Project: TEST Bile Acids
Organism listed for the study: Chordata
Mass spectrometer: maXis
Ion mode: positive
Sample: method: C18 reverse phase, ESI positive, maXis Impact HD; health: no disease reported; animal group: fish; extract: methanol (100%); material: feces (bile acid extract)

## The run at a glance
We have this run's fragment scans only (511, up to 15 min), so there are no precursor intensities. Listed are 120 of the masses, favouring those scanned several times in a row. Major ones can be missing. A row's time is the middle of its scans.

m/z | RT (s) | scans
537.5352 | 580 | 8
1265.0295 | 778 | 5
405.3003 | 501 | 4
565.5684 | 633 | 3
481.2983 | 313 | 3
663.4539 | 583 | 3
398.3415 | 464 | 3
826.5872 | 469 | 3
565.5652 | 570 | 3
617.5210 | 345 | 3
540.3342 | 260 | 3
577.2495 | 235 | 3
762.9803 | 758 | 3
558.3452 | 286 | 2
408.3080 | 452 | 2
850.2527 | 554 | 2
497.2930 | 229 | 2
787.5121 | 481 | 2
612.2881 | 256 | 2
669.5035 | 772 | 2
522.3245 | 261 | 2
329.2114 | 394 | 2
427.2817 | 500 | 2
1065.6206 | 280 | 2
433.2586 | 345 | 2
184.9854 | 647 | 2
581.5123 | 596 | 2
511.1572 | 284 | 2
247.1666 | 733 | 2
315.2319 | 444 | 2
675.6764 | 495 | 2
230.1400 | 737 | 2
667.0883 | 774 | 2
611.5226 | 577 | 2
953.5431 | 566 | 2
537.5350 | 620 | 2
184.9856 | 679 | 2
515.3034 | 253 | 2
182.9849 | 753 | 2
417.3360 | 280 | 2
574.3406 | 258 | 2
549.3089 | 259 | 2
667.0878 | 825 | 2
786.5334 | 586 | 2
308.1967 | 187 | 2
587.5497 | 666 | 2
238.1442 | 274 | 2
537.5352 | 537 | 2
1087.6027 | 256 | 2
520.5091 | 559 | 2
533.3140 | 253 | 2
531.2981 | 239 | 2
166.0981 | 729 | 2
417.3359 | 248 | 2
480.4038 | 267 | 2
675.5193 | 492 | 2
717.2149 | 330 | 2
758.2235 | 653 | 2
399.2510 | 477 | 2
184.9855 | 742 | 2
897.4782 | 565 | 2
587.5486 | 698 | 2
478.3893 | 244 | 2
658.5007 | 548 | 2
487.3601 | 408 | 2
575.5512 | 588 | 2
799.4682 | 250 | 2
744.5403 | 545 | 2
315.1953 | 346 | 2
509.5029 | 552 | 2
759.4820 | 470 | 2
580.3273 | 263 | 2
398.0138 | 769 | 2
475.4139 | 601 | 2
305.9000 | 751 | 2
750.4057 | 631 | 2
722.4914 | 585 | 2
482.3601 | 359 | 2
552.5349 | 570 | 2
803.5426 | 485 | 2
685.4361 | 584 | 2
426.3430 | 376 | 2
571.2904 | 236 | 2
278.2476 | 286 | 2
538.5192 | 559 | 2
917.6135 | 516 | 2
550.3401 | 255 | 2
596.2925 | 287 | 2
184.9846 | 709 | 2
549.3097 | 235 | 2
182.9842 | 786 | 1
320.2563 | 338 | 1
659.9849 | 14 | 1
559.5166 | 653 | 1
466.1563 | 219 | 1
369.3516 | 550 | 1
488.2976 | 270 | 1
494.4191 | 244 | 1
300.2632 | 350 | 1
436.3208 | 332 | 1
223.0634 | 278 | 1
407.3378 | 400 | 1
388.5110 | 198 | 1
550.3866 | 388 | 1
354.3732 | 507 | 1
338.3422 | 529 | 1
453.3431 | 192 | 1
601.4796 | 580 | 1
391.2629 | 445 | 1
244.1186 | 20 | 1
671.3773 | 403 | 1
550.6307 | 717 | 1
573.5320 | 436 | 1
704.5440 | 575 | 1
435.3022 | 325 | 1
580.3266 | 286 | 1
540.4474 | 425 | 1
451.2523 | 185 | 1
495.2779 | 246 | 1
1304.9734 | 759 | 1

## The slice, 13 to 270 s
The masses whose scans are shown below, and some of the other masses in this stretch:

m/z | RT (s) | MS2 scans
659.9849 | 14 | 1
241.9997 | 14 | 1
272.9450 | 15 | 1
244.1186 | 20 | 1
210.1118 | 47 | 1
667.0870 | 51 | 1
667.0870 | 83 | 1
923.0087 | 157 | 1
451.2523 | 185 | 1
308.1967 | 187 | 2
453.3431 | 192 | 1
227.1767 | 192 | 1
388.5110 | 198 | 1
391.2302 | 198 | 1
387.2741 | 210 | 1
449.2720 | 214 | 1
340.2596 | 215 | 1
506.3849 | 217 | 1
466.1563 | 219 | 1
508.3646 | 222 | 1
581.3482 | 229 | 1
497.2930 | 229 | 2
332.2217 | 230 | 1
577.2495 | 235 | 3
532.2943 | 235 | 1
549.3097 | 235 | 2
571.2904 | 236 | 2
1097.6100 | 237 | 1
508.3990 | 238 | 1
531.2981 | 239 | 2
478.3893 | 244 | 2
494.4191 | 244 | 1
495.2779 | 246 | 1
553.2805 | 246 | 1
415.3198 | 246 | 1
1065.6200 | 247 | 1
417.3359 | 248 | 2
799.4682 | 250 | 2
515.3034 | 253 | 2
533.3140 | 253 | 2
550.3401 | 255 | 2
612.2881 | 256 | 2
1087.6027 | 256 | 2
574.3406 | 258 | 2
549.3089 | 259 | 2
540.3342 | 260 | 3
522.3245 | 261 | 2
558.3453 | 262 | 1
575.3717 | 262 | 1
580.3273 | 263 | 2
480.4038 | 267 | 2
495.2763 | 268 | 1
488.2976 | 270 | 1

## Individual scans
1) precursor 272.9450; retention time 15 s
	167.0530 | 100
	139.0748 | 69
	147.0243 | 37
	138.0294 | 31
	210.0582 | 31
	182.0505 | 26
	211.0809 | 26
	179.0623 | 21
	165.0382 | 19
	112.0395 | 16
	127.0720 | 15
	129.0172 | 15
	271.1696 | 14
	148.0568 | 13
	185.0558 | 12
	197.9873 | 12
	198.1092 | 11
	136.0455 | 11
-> Unknown.

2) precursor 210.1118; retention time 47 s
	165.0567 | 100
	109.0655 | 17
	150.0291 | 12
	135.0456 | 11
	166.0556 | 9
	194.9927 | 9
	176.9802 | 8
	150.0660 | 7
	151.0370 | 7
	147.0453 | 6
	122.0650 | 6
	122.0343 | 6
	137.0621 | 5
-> Best ion formula, uncertain: C11H16NO3+. Some main peaks are unassigned, so the spectrum may be mixed.

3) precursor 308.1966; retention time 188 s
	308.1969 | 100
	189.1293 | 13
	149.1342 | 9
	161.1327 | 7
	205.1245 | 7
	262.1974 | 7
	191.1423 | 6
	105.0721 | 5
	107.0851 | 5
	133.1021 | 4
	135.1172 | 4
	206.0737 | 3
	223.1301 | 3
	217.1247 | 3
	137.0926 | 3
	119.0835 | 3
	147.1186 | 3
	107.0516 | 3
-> Best ion formula, uncertain: C16H26N3O3+. A better scan would help confirm this.

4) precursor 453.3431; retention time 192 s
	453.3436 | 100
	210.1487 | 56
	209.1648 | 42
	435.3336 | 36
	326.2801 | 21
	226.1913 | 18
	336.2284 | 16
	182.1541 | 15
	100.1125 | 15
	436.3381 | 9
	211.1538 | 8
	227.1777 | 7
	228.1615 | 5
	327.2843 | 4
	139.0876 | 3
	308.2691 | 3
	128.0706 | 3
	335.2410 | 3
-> The ion is C24H45N4O4+. Confidence 1.00. Likely class: Lactams.
Annotated peaks: 100.1125 C6H14N+ | 128.0706 C6H10NO2+ | 139.0876 C7H11N2O+ | 182.1541 C11H20NO+ | 209.1648 C12H21N2O+ | 210.1487 C12H20NO2+ | 226.1913 C12H24N3O+ | 308.2691 C18H34N3O+ | 326.2801 C18H36N3O2+ | 336.2284 C18H30N3O3+ | 435.3336 C24H43N4O3+ | 453.3436 precursor

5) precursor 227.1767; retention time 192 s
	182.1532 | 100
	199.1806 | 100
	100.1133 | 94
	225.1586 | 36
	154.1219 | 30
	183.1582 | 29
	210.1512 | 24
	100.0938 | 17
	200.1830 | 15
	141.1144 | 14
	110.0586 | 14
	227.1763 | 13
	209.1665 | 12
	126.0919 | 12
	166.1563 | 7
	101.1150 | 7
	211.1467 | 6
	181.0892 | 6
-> Mass differences fit NH3 to 210.1512, H2O to 209.1665. Small ions: 126.0919 C7H12NO+.

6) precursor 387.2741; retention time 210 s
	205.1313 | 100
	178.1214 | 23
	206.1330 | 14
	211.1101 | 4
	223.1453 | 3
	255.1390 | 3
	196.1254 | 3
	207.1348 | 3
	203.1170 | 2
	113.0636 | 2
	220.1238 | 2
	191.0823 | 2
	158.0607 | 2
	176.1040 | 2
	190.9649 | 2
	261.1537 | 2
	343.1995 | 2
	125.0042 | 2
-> The ion is C20H36N4NaO2+. Confidence 0.98.
Annotated peaks: 178.1214 C9H14N4+• | 205.1313 C10H18N2NaO+

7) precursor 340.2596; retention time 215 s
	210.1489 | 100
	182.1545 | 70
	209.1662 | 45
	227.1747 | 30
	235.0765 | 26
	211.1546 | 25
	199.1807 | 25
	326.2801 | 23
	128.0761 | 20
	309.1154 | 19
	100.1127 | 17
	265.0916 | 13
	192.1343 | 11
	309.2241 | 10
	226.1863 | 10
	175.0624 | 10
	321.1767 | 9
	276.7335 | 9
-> Best ion formula, uncertain: C18H34N3O3+. Confidence 0.54.
Chance of each structure for C18H33N3O3 [M+H]+: O=C1CCCCCNC(=O)CCCCCNC(=O)CCCCCN1, p=0.21 | not listed, p=0.79
Annotated peaks: 100.1127 C6H14N+ | 175.0624 C10H9NO2+• | 182.1545 C11H20NO+ | 192.1343 C7H18N3O3+ | 199.1807 C11H23N2O+ | 210.1489 C12H20NO2+ | 227.1747 C12H23N2O2+

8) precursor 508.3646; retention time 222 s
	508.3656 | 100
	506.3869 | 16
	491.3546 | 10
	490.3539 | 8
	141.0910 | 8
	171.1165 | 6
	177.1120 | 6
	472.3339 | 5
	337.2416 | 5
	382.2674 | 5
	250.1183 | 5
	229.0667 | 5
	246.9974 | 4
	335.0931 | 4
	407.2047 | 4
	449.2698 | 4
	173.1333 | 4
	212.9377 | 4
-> Mass differences fit H2O to 490.3539. Small ions: 171.1165 C13H15+, 141.0910 C8H13O2+.

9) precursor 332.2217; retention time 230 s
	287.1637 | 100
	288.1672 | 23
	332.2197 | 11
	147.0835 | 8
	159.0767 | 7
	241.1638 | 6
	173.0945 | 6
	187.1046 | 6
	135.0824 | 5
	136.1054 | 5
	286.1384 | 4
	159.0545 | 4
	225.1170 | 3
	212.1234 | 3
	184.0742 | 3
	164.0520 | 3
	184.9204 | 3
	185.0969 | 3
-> Best ion formula, uncertain: C20H30NO3+. Confidence 0.88.
Annotated peaks: 287.1637 C18H23O3+ | 332.2197 precursor

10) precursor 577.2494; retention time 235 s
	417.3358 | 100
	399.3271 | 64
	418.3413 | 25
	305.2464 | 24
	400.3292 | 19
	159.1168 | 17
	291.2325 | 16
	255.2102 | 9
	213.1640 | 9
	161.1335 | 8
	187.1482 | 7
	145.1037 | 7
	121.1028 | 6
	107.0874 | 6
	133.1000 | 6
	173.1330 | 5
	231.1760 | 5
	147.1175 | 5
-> The ion is C27H45O9S2+. A better scan would help confirm this. Some main peaks are unassigned, so the spectrum may be mixed.

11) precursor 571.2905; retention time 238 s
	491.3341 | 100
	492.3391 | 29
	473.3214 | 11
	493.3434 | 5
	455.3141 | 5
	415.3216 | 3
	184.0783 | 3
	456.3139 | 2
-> Likely formula C27H48O9S ([M+Na]+, ion C27H48NaO9S+). Confidence 0.98. Likely class: Steroids and steroid derivatives.
Annotated peaks: 491.3341 C27H48NaO6+

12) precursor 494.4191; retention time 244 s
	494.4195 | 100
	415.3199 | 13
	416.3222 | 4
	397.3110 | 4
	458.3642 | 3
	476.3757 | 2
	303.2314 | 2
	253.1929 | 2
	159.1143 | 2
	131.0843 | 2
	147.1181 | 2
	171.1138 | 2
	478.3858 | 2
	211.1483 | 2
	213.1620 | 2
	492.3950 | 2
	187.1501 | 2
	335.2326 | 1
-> Unknown.

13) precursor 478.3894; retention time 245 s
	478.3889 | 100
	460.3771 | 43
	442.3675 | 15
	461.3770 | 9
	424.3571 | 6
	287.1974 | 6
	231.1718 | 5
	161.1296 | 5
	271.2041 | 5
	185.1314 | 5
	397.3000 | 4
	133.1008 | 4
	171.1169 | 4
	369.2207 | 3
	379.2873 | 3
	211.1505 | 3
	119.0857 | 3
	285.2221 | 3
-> The ion is C29H52NO4+. Confidence 0.96.
Annotated peaks: 119.0857 C9H11+ | 133.1008 C10H13+ | 171.1169 C13H15+ | 424.3571 C29H46NO+ | 442.3675 C29H48NO2+ | 460.3771 C29H50NO3+ | 478.3889 precursor

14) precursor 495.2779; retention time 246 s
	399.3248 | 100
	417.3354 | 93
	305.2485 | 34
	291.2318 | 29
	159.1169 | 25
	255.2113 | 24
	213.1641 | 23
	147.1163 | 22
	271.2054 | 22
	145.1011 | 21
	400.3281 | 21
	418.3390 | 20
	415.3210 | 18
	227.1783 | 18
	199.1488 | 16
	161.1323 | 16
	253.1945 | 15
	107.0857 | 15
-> Best ion formula, uncertain: C27H43O6S+. Another ion of the same compound would help confirm this. Confidence 0.72.
Annotated peaks: 107.0857 C8H11+ | 145.1011 C11H13+ | 147.1163 C11H15+ | 159.1169 C12H15+ | 161.1323 C12H17+ | 199.1488 C15H19+ | 213.1641 C16H21+ | 253.1945 C19H25+ | 255.2113 C19H27+ | 271.2054 C19H27O+ | 291.2318 C19H31O2+ | 305.2485 C20H33O2+ | 399.3248 C27H43O2+ | 415.3210 C27H43O3+

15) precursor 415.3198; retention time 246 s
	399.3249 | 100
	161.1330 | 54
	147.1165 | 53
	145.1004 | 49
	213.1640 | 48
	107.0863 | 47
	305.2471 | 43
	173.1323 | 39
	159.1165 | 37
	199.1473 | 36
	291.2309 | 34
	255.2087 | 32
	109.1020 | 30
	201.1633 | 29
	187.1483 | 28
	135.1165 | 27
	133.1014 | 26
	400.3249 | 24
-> The ion is C27H43O3+. Confidence 1.00. Likely class: Steroids and steroid derivatives.
Chance of each structure for C27H42O3 [M+H]+: diosgenin, CC1CCC2(OC1)OC1CC3C4CC=C5CC(O)CCC5(C)C4CCC3(C)C1C2C, p=0.14 | Pseudodiosgenin, CC1=C(CCC(C)CO)OC2CC3C4CC=C5CC(O)CCC5(C)C4CCC3(C)C12, p=0.03 | not listed, p=0.83
Annotated peaks: 107.0863 C8H11+ | 109.1020 C8H13+ | 133.1014 C10H13+ | 135.1165 C10H15+ | 145.1004 C11H13+ | 147.1165 C11H15+ | 159.1165 C12H15+ | 161.1330 C12H17+ | 173.1323 C13H17+ | 187.1483 C14H19+ | 199.1473 C15H19+ | 201.1633 C15H21+ | 213.1640 C16H21+ | 291.2309 C19H31O2+ | 305.2471 C20H33O2+

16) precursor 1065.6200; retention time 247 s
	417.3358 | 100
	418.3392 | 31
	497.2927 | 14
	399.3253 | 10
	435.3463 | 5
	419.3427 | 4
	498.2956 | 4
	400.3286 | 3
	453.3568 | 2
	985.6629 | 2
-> The ion is C54H97O16S2+. Confidence 1.00. Likely class: Steroids and steroid derivatives.
Chance of each structure for C27H48O8S [2M+H]+: 5b-Cyprinol sulfate, CC(CCCC(CO)COS(=O)(=O)O)C1CCC2C3C(O)CC4CC(O)CCC4(C)C3CC(O)C12C, p=0.24 | CC(CCCC(CO)COS(=O)(=O)O)C1CCC2C3C(O)CC4CC(O)CCC4(C)C3C(O)CC12C, p=0.07 | CC(CCCC(C)(O)COS(=O)(=O)O)C1CCC2C3C(O)CC4CC(O)CCC4(C)C3CC(O)C12C, p=0.03 | not listed, p=0.66
Annotated peaks: 399.3253 C27H43O2+ | 417.3358 C27H45O3+ | 435.3463 C27H47O4+

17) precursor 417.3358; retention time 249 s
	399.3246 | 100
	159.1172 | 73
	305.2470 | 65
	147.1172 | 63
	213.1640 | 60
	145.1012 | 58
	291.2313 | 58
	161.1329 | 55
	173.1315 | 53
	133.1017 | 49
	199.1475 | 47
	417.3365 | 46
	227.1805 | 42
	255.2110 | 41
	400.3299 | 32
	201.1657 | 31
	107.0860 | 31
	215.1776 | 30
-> The ion is C27H45O3+. Confidence 1.00. Likely class: Steroids and steroid derivatives. May be an in-source fragment.
Annotated peaks: 107.0860 C8H11+ | 133.1017 C10H13+ | 145.1012 C11H13+ | 147.1172 C11H15+ | 159.1172 C12H15+ | 161.1329 C12H17+ | 173.1315 C13H17+ | 199.1475 C15H19+ | 213.1640 C16H21+ | 255.2110 C19H27+ | 291.2313 C19H31O2+ | 305.2470 C20H33O2+ | 399.3246 C27H43O2+ | 417.3365 precursor

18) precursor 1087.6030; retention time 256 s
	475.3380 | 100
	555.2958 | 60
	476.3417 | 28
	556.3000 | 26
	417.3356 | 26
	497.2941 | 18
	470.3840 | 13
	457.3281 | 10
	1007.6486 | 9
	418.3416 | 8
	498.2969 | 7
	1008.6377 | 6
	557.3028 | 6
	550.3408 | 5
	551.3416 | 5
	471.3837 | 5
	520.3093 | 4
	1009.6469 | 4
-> The ion is C54H96NaO16S2+. Confidence 1.00. Likely class: Steroids and steroid derivatives.
Annotated peaks: 457.3281 C27H46NaO4+ | 471.3837 C31H51O3+ | 1007.6486 C54H96NaO13S+ | 1009.6469 C53H94NaO16+

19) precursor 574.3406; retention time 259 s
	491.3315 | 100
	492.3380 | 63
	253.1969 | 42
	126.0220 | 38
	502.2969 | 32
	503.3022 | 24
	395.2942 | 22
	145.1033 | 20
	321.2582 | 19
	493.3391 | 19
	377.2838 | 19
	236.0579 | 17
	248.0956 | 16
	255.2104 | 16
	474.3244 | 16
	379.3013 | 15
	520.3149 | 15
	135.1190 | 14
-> The ion is C29H52NO8S+.

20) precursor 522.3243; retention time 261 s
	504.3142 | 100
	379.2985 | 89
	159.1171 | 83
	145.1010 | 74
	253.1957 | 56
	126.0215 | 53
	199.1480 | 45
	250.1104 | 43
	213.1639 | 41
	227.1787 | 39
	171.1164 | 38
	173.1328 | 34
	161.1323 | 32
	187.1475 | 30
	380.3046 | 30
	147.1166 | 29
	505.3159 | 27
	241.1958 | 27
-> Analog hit: Taurocholic acid | CC(CCC(=O)NCCS(=O)(=O)O)C1CCC2C3C(O)CC4CC(O)CCC4(C)C3CC(O)C12C | [M+H-2H2O]+ | delta +42.0470 | +C3H6. That gives C29H48NO5S+. The scaffold is a hypothesis.
Annotated peaks: 126.0215 C2H8NO3S+ | 145.1010 C11H13+ | 147.1166 C11H15+ | 159.1171 C12H15+ | 161.1323 C12H17+ | 171.1164 C13H15+ | 173.1328 C13H17+ | 187.1475 C14H19+ | 199.1480 C15H19+ | 213.1639 C16H21+ | 227.1787 C17H23+ | 241.1958 C18H25+ | 250.1104 C10H20NO4S+ | 253.1957 C19H25+ | 379.2985 C27H39O+ | 504.3142 C29H46NO4S+

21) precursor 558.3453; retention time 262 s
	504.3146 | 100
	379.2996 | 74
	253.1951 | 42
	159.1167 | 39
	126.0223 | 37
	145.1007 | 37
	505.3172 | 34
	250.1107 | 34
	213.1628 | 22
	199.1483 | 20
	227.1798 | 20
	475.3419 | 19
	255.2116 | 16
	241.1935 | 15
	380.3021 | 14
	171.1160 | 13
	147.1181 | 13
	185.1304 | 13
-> [M+H]+ of C29H51NO7S; a weak lead is CC(CCCC(C)C1CCC2C3C(O)CC4CC(O)CCC4(C)C3CC(O)C12C)C(=O)NCCS(=O)(=O)O or something close to it. Confidence 0.51. Likely class: Steroids and steroid derivatives.
Chance of each structure for C29H51NO7S [M+H]+: CC(CCCC(C)C1CCC2C3C(O)CC4CC(O)CCC4(C)C3CC(O)C12C)C(=O)NCCS(=O)(=O)O, p=0.39 | not listed, p=0.61
Annotated peaks: 126.0223 C2H8NO3S+ | 145.1007 C11H13+ | 159.1167 C12H15+ | 171.1160 C13H15+ | 199.1483 C15H19+ | 213.1628 C16H21+ | 227.1798 C17H23+ | 250.1107 C10H20NO4S+ | 253.1951 C19H25+ | 255.2116 C19H27+ | 379.2996 C27H39O+ | 475.3419 C29H47O5+ | 504.3146 C29H46NO4S+

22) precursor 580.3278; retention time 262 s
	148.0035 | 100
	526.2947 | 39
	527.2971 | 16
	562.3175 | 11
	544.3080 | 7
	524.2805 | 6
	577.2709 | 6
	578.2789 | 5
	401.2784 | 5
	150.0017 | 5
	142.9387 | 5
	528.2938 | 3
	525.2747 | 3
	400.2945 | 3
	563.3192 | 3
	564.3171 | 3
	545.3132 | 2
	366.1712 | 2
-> Elutes with scan 21, and the two masses fit one molecule, C29H51NO7S, as [M+H]+ there and [M+Na]+ here. That would make the ion C29H51NNaO7S+.
Annotated peaks: 562.3175 C29H49NNaO6S+

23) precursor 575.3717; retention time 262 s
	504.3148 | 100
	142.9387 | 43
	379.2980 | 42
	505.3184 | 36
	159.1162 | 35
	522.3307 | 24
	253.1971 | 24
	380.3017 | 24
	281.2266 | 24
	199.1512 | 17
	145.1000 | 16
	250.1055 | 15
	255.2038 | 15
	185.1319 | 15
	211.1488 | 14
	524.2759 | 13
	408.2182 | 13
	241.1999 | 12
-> Comes out with scan 21, and the two masses fit one molecule, C29H51NO7S, as [M+H]+ there and [M+NH4]+ here. [M+NH4]+ of C29H51NO7S; a weak lead is CC(CCCC(C)C1CCC2C3C(O)CC4CC(O)CCC4(C)C3CC(O)C12C)C(=O)NCCS(=O)(=O)O or something close to it. Confidence 0.50. Likely class: Steroids and steroid derivatives.
Chance of each structure for C29H51NO7S [M+NH4]+: CC(CCCC(C)C1CCC2C3C(O)CC4CC(O)CCC4(C)C3CC(O)C12C)C(=O)NCCS(=O)(=O)O, p=0.37 | CC(CCCC(C)C1CCC2C3C(O)CC4CC(O)CC(O)C4(C)C3CCC12C)C(=O)NCCS(=O)(=O)O, p=0.16 | CCC1C(O)C2C(CC(O)C3(C)C(C(C)CC(C)C(=O)N(C)CS(=O)(=O)O)CCC23)C2(C)CCC(O)CC12, p=0.07 | not listed, p=0.40
Annotated peaks: 159.1162 C12H15+ | 185.1319 C14H17+ | 199.1512 C12H23S+ | 211.1488 C16H19+ | 281.2266 C21H29+ | 380.3017 C19H42NO6+ | 504.3148 C29H46NO4S+

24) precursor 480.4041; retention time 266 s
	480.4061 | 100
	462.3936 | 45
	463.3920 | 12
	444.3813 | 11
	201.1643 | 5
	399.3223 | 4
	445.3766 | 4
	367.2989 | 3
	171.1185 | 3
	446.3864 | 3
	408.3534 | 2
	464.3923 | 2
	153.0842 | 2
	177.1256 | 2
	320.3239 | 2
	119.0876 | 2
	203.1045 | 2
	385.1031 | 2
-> Best ion formula, uncertain: C29H54NO4+. A better scan would help confirm this. Confidence 0.79.
Annotated peaks: 201.1643 C15H21+ | 367.2989 C26H39O+ | 462.3936 C29H52NO3+ | 480.4061 precursor

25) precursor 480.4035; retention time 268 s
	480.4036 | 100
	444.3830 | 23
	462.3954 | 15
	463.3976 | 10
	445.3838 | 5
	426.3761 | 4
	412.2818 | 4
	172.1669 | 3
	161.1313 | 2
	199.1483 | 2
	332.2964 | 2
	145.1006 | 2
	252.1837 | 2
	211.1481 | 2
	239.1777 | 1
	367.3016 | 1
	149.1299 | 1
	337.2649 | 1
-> Best ion formula, uncertain: C29H54NO4+. Confidence 0.81.
Annotated peaks: 145.1006 C11H13+ | 199.1483 C15H19+ | 211.1481 C16H19+ | 444.3830 C29H50NO2+ | 462.3954 C29H52NO3+ | 480.4036 precursor

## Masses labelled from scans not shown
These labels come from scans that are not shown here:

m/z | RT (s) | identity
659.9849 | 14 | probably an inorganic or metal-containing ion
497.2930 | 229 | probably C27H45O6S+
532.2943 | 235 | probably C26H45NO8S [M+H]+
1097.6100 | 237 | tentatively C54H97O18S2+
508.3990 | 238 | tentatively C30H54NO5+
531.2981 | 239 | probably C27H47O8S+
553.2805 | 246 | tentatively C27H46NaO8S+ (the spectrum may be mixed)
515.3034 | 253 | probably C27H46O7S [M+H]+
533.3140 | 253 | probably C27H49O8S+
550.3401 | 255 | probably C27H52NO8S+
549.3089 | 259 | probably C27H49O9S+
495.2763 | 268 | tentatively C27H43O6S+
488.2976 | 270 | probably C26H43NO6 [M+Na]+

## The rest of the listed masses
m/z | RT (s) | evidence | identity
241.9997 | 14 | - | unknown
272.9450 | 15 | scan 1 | unknown
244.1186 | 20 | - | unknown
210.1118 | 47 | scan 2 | tentatively C11H16NO3+ (the spectrum may be mixed)
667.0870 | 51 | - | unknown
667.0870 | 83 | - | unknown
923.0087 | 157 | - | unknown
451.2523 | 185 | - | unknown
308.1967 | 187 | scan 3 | tentatively C16H26N3O3+
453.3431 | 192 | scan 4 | C24H45N4O4+
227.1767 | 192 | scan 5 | unknown
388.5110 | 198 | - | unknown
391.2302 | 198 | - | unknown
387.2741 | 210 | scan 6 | C20H36N4NaO2+
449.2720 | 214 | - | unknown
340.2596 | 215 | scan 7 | tentatively C18H34N3O3+
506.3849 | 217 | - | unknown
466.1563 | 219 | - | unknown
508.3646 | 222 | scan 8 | unknown
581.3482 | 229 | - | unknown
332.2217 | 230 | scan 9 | tentatively C20H30NO3+
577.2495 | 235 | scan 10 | probably C27H45O9S2+ (the spectrum may be mixed)
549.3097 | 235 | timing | probably [M+H]+ of the molecule that gives 571.2904 (C27H48O9S)
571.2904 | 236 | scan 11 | probably C27H48O9S [M+Na]+
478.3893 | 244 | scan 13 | C29H52NO4+
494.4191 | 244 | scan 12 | unknown
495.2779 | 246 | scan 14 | tentatively C27H43O6S+
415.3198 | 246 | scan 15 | C27H43O3+
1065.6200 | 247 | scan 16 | C54H97O16S2+
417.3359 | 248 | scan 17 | C27H45O3+
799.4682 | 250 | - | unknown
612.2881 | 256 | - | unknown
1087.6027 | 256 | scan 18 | C54H96NaO16S2+
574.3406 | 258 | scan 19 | probably C29H52NO8S+
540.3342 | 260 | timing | probably [M+H-H2O]+ of the molecule that gives 558.3453 (C29H51NO7S)
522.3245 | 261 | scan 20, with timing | probably [M+H-2H2O]+ of the molecule that gives 558.3453 (C29H51NO7S)
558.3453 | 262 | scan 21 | tentatively CC(CCCC(C)C1CCC2C3C(O)CC4CC(O)CCC4(C)C3CC(O)C12C)C(=O)NCCS(=O)(=O)O or an isomer, C29H51NO7S [M+H]+
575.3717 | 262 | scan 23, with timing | probably [M+NH4]+ of the molecule that gives 558.3453 (C29H51NO7S)
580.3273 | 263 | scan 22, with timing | probably [M+Na]+ of the molecule that gives 558.3453 (C29H51NO7S)
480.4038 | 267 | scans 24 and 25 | tentatively C29H54NO4+

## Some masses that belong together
- At 236 s, 2 masses probably come from one molecule, C27H48O9S: 571.2904 [M+Na]+ and 549.3097 [M+H]+.
- At 262 s, 5 masses probably come from one molecule, tentatively CC(CCCC(C)C1CCC2C3C(O)CC4CC(O)CCC4(C)C3CC(O)C12C)C(=O)NCCS(=O)(=O)O or an isomer (C29H51NO7S): 558.3453 [M+H]+, 580.3273 [M+Na]+, 575.3717 [M+NH4]+, 540.3342 [M+H-H2O]+ and 522.3245 [M+H-2H2O]+.